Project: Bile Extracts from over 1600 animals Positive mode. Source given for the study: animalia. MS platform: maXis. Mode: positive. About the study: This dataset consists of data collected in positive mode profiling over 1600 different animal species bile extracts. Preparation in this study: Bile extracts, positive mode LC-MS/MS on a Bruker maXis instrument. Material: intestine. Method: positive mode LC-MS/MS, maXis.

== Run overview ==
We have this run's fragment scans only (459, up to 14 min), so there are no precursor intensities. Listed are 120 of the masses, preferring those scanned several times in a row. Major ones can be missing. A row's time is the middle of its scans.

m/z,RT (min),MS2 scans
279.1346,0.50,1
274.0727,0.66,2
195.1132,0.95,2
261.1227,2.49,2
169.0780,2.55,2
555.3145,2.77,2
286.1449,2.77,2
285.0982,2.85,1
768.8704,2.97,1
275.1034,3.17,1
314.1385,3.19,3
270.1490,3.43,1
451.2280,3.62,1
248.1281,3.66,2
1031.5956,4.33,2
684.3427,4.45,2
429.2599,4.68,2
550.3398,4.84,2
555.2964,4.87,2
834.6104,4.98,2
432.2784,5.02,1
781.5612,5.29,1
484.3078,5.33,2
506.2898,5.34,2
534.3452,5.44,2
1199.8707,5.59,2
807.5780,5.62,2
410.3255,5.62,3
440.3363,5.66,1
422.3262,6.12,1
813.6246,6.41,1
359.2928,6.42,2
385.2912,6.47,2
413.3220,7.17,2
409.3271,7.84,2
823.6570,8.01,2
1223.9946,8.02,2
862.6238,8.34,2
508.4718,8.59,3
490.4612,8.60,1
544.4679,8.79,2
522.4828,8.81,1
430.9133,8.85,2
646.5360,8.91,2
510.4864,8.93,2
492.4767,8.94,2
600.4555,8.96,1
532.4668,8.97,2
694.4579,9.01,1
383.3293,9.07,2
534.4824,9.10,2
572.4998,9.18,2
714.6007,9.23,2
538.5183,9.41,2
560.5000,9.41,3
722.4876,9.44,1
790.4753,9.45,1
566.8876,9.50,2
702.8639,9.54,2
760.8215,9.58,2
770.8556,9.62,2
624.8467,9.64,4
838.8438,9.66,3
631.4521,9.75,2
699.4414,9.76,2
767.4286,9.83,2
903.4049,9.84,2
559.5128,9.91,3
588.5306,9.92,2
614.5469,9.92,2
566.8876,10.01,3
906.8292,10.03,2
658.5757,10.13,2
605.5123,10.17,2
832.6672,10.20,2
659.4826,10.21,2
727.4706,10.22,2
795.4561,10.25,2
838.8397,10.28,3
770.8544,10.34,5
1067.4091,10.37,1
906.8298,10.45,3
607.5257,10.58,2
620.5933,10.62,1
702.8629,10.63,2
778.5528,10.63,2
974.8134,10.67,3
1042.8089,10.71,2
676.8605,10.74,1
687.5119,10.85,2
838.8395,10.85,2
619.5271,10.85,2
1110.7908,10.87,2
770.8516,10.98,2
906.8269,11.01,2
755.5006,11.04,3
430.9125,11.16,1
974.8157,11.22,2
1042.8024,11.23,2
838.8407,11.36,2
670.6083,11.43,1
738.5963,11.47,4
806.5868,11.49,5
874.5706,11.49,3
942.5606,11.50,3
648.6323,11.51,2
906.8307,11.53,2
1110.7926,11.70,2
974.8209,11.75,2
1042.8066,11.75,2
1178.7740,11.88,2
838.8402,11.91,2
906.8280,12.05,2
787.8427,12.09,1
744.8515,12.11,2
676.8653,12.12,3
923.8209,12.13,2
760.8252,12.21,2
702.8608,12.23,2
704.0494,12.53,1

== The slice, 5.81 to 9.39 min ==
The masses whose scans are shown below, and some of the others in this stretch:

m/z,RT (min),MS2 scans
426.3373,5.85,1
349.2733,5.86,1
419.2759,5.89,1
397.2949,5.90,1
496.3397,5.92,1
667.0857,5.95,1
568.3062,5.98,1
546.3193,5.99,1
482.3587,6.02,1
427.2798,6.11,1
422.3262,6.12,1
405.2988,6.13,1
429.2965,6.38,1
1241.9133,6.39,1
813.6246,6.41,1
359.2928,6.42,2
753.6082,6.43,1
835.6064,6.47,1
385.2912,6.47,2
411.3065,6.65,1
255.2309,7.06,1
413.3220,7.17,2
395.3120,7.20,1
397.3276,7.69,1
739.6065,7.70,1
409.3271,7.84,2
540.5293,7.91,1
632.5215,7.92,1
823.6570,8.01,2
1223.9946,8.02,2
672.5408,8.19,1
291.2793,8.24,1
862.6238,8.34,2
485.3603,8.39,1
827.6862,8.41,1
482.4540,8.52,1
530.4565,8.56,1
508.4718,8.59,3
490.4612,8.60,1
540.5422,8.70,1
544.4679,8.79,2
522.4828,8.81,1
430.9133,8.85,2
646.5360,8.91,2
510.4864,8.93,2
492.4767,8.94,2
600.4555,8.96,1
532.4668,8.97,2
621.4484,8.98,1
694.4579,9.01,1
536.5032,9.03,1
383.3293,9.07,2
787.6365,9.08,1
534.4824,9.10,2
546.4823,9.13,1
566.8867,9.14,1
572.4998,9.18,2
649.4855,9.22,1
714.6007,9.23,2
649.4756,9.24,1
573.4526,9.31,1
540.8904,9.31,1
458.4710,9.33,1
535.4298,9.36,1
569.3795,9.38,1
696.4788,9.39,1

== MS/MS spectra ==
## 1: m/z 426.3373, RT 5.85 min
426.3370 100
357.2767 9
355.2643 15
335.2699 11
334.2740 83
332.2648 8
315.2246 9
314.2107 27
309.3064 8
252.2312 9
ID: [M]+ of C28H44NO2; a weak lead is UNII-NJX1653L36, Cc1cc(C(C)(C)CC(C)(C)C)ccc1OCCOCC[N+](C)(C)Cc1ccccc1 or something close to it. Estimated probability 0.62. Class: Benzene and substituted derivatives.
Ranked candidates for C28H44NO2 [M]+:
- UNII-NJX1653L36, Cc1cc(C(C)(C)CC(C)(C)C)ccc1OCCOCC[N+](C)(C)Cc1ccccc1: 0.47
- Methylbenzethonium, Cc1cc(OCCOCC[N+](C)(C)Cc2ccccc2)ccc1C(C)(C)CC(C)(C)C: 0.11
- other: 0.42
Peak assignments:
- 252.2312 = C16H30NO+ loss of C12H14O
- 314.2107 = C20H28NO2+ loss of C8H16
- 334.2740 = C21H36NO2+ loss of C7H8
- 355.2643 = C24H35O2+ loss of C4H9N
- 357.2767 = C24H37O2+ loss of C4H7N
- 426.3370 = C28H44NO2+ precursor

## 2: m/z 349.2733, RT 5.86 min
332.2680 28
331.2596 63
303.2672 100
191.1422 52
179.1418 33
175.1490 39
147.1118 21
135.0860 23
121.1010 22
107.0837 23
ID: Composition C22H37O3+; not identified further. Estimated probability 0.99.
Ranked candidates for C22H36O3 [M+H]+:
- 10-(4-octylfuran-3-yl)dec-8-enoic acid, CCCCCCCCc1cocc1CC=CCCCCCCC(=O)O: 0.10
- 12,15-Epoxy-13,14-dimethyleicosa-10,12,14-trienoic acid, CCCCCc1oc(C=CCCCCCCCCC(=O)O)c(C)c1C: 0.07
- 20-(oxiren-2-yl)icosa-17,19-dienoic acid, O=C(O)CCCCCCCCCCCCCCCC=CC=CC1=CO1: 0.04
- CC(CCCCCC1C(=O)CCC1C=CCC1CCCCC1)C(=O)O: 0.03
- CC=CCCCC=CC1CCC(=O)C1CCCCCC(C)(C)C(=O)O: 0.03
- other: 0.73
Peak assignments:
- 121.1010 = C9H13+
- 175.1490 = C13H19+ loss of C9H18O3
- 179.1418 = C12H19O+ loss of C10H18O2
- 191.1422 = C13H19O+ loss of C9H18O2
- 303.2672 = C21H35O+ loss of CH2O2

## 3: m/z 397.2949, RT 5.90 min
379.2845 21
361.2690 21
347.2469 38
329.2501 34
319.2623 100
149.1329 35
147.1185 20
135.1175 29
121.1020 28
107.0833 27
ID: Tentative composition C23H41O5+.

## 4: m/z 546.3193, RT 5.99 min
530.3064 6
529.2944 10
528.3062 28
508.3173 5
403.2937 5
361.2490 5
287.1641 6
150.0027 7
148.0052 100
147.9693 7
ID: Neutral losses: NH3 to 529.2944. Ranked ion formulas (unconfirmed): C26H48N3O7S+ 0.59. Under C26H48N3O7S+: fragment formulas: 529.2944 C26H45N2O7S+, 528.3062 C26H46N3O6S+, 403.2937 C24H39N2O3+, 287.1641 C18H23O3+, 150.0027 C3H4NO6+, 148.0052 C4H6NO3S+, 147.9693 C3H2NO4S+.

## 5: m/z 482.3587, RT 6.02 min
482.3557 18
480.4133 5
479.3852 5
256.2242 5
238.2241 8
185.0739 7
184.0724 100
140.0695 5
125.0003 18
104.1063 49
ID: Ion C24H53NO6P+, likely [M+H]+ of C24H52NO6P; structure open. Estimated probability 0.88. Class: Glycerophospholipids. A better scan would help confirm this.
Peak assignments:
- 104.1063 = C5H14NO+
- 125.0003 = C2H6O4P+
- 140.0695 = C7H10NO2+
- 184.0724 = C5H15NO4P+
- 482.3557 = C24H53NO6P+ precursor

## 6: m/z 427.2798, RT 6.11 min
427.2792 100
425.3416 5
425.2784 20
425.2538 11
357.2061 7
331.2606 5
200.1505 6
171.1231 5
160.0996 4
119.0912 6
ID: Tentative composition C25H40NaO4+. Another ion of the same compound would help confirm this.

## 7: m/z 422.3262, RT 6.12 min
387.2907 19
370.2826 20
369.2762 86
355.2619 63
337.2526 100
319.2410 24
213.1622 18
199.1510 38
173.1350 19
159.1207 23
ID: Ion C25H44NO4+, likely [M+NH4]+ of C25H40O4; structure open. Estimated probability 0.86. Class: Steroids and steroid derivatives.
Ranked candidates for C25H40O4 [M+NH4]+:
- 7b-Hydroxy-3-oxo-5b-cholan-24-oate, COC(=O)CCC(C)C1CCC2C3C(O)CC4CC(=O)CCC4(C)C3CCC12C: 0.21
- COC(=O)CCC(C)C1CCC2C3CCC4CC(O)CCC4(C)C34OC4CC12C: 0.06
- COC(=O)CCC(C)C1CCC2C3CCC4CC(O)CCC4(C)C3C3OC3C12C: 0.05
- COC(=O)CCC(C)C1CCC2C3CC(=O)C4CC(O)CCC4(C)C3CCC12C: 0.03
- other: 0.65
Peak assignments:
- 213.1622 = C16H21+
- 319.2410 = C24H31+
- 337.2526 = C24H33O+
- 355.2619 = C24H35O2+
- 369.2762 = C25H37O2+ loss of 2 H2O + NH3
- 387.2907 = C25H39O3+ loss of H2O + NH3

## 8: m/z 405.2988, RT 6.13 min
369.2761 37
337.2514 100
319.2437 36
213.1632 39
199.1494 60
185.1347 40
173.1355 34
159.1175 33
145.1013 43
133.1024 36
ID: Appears at about the same time as scan 7, and together they fit one molecule, C25H40O4, as [M+NH4]+ there and [M+H]+ here. The ion is then C25H41O4+.
Peak assignments:
- 133.1024 = C10H13+
- 145.1013 = C11H13+
- 159.1175 = C12H15+
- 199.1494 = C15H19+
- 213.1632 = C16H21+ loss of C9H20O4
- 319.2437 = C24H31+
- 337.2514 = C24H33O+
- 369.2761 = C25H37O2+ loss of 2 H2O

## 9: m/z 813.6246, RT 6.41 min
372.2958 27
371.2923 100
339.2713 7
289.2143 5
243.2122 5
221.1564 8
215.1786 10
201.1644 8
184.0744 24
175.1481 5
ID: Composition C50H85O8+; not identified further. Estimated probability 1.00. Class: Steroids and steroid derivatives.
Peak assignments:
- 175.1481 = C13H19+
- 201.1644 = C15H21+
- 215.1786 = C16H23+
- 243.2122 = C18H27+
- 289.2143 = C19H29O2+
- 371.2923 = C25H39O2+

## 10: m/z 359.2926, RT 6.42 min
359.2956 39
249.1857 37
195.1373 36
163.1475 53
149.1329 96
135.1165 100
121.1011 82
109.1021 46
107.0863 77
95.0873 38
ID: Tentatively Lithocholic acid, CC(CCC(=O)O)C1CCC2C3CCC4CC(O)CCC4(C)C3CCC12C (C24H40O3, [M+H-H2O]+). Estimated probability 0.58. Class: Steroids and steroid derivatives.
Ranked candidates for C24H40O3 [M+H-H2O]+:
- Lithocholic acid, CC(CCC(=O)O)C1CCC2C3CCC4CC(O)CCC4(C)C3CCC12C: 0.58
- CC(CCC(=O)O)C1CCC2C3CCC4CCCC(O)C4(C)C3CCC12C: 0.04
- 7alpha-Hydroxy-5beta-cholan-24-oic Acid, CC(CCC(=O)O)C1CCC2C3C(O)CC4CCCCC4(C)C3CCC12C: 0.03
- other: 0.35
Peak assignments:
- 107.0863 = C8H11+
- 109.1021 = C8H13+
- 121.1011 = C9H13+
- 135.1165 = C10H15+
- 149.1329 = C11H17+
- 163.1475 = C12H19+ loss of C12H20O2
- 195.1373 = C12H19O2+ loss of C12H20
- 249.1857 = C16H25O2+ loss of C8H14
- 359.2956 = C24H39O2+ precursor

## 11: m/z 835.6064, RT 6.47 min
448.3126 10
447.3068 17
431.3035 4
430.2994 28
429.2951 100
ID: Tentative composition C50H84NaO8+. Estimated probability 0.69. Class: Steroids and steroid derivatives.
Peak assignments:
- 429.2951 = C25H42NaO4+

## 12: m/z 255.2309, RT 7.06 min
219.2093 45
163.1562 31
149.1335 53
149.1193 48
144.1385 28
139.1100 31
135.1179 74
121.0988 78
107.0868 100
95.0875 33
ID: Composition C16H31O2+; not identified further. Much of the strong signal is not assigned to this ion.

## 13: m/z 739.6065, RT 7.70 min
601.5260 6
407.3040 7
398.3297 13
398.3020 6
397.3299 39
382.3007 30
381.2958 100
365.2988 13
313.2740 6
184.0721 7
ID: Composition C42H84NaO8+; not identified further. A better scan would help confirm this. Estimated probability 0.94.
Peak assignments:
- 313.2740 = C19H37O3+
- 381.2958 = C21H42NaO4+

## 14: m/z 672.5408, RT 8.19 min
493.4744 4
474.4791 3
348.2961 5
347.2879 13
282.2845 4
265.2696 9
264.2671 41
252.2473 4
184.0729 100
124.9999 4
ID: The fragments point to hexosylceramide: HexCer 18:1;O2/14:0, C38H73NO8, [M+H]+. Double-bond positions are not determined.
Peak assignments:
- 264.2671 = C18H34N+
- 493.4744 = C36H61+

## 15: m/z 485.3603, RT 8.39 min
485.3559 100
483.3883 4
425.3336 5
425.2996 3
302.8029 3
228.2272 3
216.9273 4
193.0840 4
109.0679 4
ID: Tentative composition C29H50NaO4+. Another ion of the same compound would help confirm this.

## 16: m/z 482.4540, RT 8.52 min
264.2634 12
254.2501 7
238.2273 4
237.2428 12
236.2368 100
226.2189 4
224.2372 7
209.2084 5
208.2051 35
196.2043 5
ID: Likely the lipid Cer 30:1;O2 (C30H59NO3, [M+H]+). Estimated probability 0.71.
Peak assignments:
- 208.2051 = C14H26N+
- 224.2372 = C15H30N+
- 236.2368 = C16H30N+

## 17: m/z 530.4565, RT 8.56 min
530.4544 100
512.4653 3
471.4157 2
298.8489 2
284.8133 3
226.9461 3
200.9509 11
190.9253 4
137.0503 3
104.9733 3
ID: Composition C32H61NNaO3+; not identified further. Another ion of the same compound would help confirm this.

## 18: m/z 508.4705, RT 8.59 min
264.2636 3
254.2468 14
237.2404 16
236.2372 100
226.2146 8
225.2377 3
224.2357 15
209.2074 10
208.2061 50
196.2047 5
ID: Tentatively the lipid Cer 32:2;O2 (C32H61NO3, [M+H]+). Estimated probability 0.54.
Peak assignments:
- 196.2047 = C13H26N+
- 208.2061 = C14H26N+
- 224.2357 = C15H30N+
- 236.2372 = C16H30N+
- 254.2468 = C16H32NO+

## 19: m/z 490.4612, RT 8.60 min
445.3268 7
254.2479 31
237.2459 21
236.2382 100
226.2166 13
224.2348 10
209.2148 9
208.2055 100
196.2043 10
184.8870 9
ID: Comes out with scan 18, and together they fit one molecule, C32H61NO3, as [M+H]+ there and [M+H-H2O]+ here. So this ion is probably C32H60NO2+.
Peak assignments:
- 208.2055 = C14H26N+
- 226.2166 = C14H28NO+
- 236.2382 = C16H30N+
- 254.2479 = C16H32NO+

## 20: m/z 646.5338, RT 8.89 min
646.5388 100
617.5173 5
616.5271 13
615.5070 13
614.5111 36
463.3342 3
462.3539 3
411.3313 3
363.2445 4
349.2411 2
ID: Neutral losses: CH2O to 616.5271, CH4O to 614.5111.

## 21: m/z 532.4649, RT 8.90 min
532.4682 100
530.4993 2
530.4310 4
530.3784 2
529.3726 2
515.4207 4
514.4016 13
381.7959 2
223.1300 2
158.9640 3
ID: Composition C32H63NNaO3+; not identified further. Another ion of the same compound would help confirm this.

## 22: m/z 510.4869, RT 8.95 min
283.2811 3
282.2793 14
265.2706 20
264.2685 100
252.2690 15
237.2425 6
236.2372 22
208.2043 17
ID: Level 3: Cer 18:1;O2/14:0 | C32H63NO3 | [M+H]+. Double-bond positions are not determined.
Peak assignments:
- 208.2043 = C14H26N+
- 236.2372 = C16H30N+
- 252.2690 = C17H34N+
- 264.2685 = C18H34N+
- 282.2793 = C18H36NO+

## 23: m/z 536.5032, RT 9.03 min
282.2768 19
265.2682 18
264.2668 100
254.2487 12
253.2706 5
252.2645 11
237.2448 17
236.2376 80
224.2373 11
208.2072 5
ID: [M+H]+ of Cer 34:2;O2, C34H65NO3 (rule-based lipid annotation).
Peak assignments:
- 208.2072 = C14H26N+
- 224.2373 = C15H30N+
- 236.2376 = C16H30N+
- 254.2487 = C16H32NO+
- 264.2668 = C18H34N+

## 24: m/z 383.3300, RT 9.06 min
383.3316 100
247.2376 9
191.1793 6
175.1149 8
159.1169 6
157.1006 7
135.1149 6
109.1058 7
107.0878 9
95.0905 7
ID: Tentative composition C27H43O+.

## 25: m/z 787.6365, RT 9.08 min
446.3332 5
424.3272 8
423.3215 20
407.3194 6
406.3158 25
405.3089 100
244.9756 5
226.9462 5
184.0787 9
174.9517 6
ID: Tentative composition C54H84NaO2+. A better scan would help confirm this.

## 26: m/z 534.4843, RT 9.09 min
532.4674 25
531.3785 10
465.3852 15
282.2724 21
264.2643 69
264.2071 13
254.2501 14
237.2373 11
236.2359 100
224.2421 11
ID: Lipid Cer 32:0;O2 (C32H65NO3, [M+Na]+); chains and positions are not fixed. Another ion of the same compound would help confirm this. Estimated probability 0.92.
Peak assignments:
- 264.2643 = C16H35NNa+

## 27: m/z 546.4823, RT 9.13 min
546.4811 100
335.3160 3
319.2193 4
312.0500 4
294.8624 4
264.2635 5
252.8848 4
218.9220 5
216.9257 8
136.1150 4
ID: Tentative composition C33H65NNaO3+. A better scan would help confirm this.

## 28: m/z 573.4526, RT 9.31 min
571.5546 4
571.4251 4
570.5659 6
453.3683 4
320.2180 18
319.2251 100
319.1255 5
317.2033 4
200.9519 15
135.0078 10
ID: Tentative composition C34H62NaO5+. A better scan would help confirm this. Estimated probability 0.58.

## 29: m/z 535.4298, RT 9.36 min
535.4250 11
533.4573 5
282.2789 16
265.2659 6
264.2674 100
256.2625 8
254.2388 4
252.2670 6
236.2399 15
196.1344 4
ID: Ranked ion formulas (unconfirmed): C28H59N2O7+ 0.17.

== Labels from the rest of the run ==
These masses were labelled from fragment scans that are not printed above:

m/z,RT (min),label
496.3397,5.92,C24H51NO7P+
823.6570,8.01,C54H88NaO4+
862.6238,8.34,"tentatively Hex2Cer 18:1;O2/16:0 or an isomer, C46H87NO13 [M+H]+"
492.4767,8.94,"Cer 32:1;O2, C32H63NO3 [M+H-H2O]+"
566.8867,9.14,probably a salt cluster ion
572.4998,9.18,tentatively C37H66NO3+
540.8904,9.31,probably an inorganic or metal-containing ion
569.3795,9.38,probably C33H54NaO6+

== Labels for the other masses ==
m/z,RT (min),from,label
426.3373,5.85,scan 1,"tentatively UNII-NJX1653L36 or an isomer, C28H44NO2 [M]+, usually a lab contaminant"
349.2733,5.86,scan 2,C22H37O3+
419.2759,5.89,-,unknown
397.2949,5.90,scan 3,tentatively C23H41O5+
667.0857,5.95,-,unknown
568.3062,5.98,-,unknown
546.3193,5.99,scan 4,unknown
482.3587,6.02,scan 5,probably C24H52NO6P [M+H]+
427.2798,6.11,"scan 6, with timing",probably [M+Na]+ of the molecule that gives 422.3262 (C25H40O4)
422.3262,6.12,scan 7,probably C25H40O4 [M+NH4]+
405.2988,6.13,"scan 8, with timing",probably [M+H]+ of the molecule that gives 422.3262 (C25H40O4)
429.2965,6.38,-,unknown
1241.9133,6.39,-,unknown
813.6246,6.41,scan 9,C50H85O8+
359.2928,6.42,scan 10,"tentatively Lithocholic acid, C24H40O3 [M+H-H2O]+"
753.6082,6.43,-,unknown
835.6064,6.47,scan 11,tentatively C50H84NaO8+
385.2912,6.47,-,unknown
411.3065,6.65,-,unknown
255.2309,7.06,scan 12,probably C16H31O2+ (the spectrum may be mixed)
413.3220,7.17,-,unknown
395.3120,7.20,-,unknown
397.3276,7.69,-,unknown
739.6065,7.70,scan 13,probably C42H84NaO8+
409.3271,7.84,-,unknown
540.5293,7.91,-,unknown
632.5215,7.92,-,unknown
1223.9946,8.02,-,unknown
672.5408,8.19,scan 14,"HexCer 18:1;O2/14:0, C38H73NO8 [M+H]+"
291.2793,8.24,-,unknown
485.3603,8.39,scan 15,tentatively C29H50NaO4+
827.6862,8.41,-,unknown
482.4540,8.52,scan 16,"likely Cer 30:1;O2, C30H59NO3 [M+H]+"
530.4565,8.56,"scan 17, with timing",probably [M+Na]+ of the molecule that gives 508.4718 (tentatively Cer 32:2;O2)
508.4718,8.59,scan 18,"tentatively Cer 32:2;O2, C32H61NO3 [M+H]+"
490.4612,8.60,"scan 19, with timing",probably [M+H-H2O]+ of the molecule that gives 508.4718 (tentatively Cer 32:2;O2)
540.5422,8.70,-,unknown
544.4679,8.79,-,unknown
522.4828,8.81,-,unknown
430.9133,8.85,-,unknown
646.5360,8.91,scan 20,unknown
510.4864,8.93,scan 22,"Cer 18:1;O2/14:0, C32H63NO3 [M+H]+"
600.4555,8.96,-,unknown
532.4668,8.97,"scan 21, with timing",probably [M+Na]+ of the molecule that gives 510.4864 (Cer 18:1;O2/14:0)
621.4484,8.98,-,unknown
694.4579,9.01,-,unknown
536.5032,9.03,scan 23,"Cer 34:2;O2, C34H65NO3 [M+H]+"
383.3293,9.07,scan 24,tentatively C27H43O+
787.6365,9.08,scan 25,tentatively C54H84NaO2+
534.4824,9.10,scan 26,"likely Cer 32:0;O2, C32H65NO3 [M+Na]+"
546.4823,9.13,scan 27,tentatively C33H65NNaO3+
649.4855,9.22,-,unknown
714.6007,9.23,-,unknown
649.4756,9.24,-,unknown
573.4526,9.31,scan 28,tentatively C34H62NaO5+
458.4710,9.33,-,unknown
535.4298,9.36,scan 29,unknown
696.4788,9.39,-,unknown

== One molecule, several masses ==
- At 6.12 min, 3 masses probably come from one molecule, C25H40O4: 422.3262 [M+NH4]+, 405.2988 [M+H]+ and 427.2798 [M+Na]+.
- At 8.59 min, 3 masses probably come from one molecule, tentatively Cer 32:2;O2 (C32H61NO3): 508.4718 [M+H]+, 530.4565 [M+Na]+ and 490.4612 [M+H-H2O]+.
- At 8.93 min, 2 masses probably come from one molecule, Cer 18:1;O2/14:0 (C32H63NO3): 510.4864 [M+H]+ and 532.4668 [M+Na]+.